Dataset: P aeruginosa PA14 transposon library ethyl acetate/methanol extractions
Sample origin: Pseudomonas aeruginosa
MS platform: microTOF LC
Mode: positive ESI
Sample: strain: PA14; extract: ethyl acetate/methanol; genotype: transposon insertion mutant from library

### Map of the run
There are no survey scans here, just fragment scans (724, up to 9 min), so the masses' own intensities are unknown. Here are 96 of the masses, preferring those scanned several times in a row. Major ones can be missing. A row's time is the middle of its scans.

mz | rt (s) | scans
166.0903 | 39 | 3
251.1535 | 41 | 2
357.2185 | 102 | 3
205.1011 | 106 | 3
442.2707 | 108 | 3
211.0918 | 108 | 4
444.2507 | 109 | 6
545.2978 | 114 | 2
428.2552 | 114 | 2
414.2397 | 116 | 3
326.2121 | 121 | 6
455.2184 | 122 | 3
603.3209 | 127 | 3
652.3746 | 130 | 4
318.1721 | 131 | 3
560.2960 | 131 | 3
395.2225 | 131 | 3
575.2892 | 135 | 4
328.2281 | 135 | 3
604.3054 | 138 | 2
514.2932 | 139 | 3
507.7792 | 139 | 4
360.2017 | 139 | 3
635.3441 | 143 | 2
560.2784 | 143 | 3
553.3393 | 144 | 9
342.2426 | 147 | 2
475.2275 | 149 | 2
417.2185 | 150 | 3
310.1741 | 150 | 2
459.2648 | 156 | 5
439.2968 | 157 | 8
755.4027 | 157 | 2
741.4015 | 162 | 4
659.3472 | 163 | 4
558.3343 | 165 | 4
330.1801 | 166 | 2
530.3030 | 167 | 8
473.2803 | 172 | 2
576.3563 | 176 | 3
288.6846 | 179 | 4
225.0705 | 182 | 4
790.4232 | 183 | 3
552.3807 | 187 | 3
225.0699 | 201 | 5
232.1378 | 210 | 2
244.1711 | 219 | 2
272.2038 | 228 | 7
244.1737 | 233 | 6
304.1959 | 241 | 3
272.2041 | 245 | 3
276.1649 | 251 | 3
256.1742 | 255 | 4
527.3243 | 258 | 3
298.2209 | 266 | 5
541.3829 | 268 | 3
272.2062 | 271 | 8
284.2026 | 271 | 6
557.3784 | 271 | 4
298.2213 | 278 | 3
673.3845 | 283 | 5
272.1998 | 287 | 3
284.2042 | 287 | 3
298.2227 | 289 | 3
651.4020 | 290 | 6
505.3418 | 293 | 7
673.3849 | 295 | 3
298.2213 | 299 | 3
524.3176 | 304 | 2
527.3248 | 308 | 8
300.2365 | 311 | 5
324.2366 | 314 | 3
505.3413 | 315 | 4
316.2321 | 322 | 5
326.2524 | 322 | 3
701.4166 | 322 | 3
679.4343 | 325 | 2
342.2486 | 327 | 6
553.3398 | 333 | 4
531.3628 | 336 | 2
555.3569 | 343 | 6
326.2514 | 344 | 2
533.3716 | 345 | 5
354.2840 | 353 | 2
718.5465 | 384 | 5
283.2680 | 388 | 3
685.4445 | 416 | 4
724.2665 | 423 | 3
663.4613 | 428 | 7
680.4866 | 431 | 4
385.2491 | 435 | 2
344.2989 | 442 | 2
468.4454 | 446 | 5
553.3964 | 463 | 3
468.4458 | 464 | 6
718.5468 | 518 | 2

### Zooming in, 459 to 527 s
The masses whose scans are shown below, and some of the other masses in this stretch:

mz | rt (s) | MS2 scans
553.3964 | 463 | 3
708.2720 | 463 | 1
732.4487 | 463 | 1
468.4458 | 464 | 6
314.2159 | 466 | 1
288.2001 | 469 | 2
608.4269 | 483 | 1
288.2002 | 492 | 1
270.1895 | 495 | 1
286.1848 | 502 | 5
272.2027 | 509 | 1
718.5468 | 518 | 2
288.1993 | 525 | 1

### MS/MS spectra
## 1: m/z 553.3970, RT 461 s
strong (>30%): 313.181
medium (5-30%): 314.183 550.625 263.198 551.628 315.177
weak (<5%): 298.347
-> Ion C30H58NaO5S+, likely [M+Na]+ of C30H58O5S; structure open.
Chance of each structure for C30H58O5S [M+Na]+:
Didodecyl 3,3'-sulphinylbispropionate, CCCCCCCCCCCCOC(=O)CC[S+]([O-])CCC(=O)OCCCCCCCCCCCC: 0.37
not listed: 0.63

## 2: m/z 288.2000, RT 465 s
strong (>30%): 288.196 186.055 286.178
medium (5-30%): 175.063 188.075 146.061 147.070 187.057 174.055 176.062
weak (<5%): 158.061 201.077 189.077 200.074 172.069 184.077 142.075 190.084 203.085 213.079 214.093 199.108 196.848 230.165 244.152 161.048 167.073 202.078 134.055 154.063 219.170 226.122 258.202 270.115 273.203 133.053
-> Reads as calcium adduct ion (CaC17H30N+).

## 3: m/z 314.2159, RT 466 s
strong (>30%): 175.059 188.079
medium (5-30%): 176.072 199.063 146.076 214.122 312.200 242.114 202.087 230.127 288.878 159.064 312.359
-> Tentative composition C20H28NO2+. This scan alone may not settle the call.

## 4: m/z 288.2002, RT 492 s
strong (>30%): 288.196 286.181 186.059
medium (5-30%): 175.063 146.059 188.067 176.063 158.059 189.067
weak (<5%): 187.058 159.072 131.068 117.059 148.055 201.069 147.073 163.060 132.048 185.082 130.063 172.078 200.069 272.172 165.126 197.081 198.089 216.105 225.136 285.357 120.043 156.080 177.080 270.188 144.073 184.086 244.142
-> Reads as calcium adduct ion (CaC17H30N+).

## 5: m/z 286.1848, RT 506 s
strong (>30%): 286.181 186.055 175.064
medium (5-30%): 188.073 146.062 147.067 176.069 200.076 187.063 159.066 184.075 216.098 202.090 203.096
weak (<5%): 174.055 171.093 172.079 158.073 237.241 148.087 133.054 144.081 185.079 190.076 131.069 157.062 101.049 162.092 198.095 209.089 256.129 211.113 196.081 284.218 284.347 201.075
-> Reads as calcium adduct ion (CaC17H28N+).

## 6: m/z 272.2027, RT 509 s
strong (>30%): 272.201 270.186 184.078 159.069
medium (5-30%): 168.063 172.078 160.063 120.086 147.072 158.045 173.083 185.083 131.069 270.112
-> Ion C18H26NO+, likely [M+H]+ of C18H25NO; structure open.

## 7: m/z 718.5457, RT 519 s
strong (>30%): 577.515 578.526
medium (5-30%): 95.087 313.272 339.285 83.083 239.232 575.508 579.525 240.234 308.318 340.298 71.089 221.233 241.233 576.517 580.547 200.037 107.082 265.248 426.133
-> Ion C39H77NO8P+, likely [M+H]+ of C39H76NO8P; structure open.
Peak formulas, by exact mass:
95.087 = C7H11+
240.234 = C15H30NO+
313.272 = C19H37O3+
340.298 = C24H38N+
575.508 = C37H67O4+
577.515 = C37H69O4+
578.526 = C33H73NO4P+

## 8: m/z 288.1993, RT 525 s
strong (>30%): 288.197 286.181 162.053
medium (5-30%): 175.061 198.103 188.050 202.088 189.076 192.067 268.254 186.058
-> Tentative composition C18H26NO2+. This scan alone may not settle the call.

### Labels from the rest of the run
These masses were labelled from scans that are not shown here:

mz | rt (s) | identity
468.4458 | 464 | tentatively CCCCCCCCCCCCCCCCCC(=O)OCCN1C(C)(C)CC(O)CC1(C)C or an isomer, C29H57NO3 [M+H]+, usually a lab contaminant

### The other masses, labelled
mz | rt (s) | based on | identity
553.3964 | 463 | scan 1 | probably C30H58O5S [M+Na]+
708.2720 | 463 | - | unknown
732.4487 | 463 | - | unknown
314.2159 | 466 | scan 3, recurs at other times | tentatively C20H28NO2+ (perhaps background, or a peak's tail)
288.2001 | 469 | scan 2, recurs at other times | probably a calcium adduct ion (perhaps background, or a peak's tail)
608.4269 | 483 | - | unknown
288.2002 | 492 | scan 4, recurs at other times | probably a calcium adduct ion (perhaps background, or a peak's tail)
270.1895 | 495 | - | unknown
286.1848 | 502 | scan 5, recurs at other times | probably a calcium adduct ion (perhaps background, or a peak's tail)
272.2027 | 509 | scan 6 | probably C18H25NO [M+H]+
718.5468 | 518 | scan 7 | probably C39H76NO8P [M+H]+
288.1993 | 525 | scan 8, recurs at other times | tentatively C18H26NO2+ (perhaps background, or a peak's tail)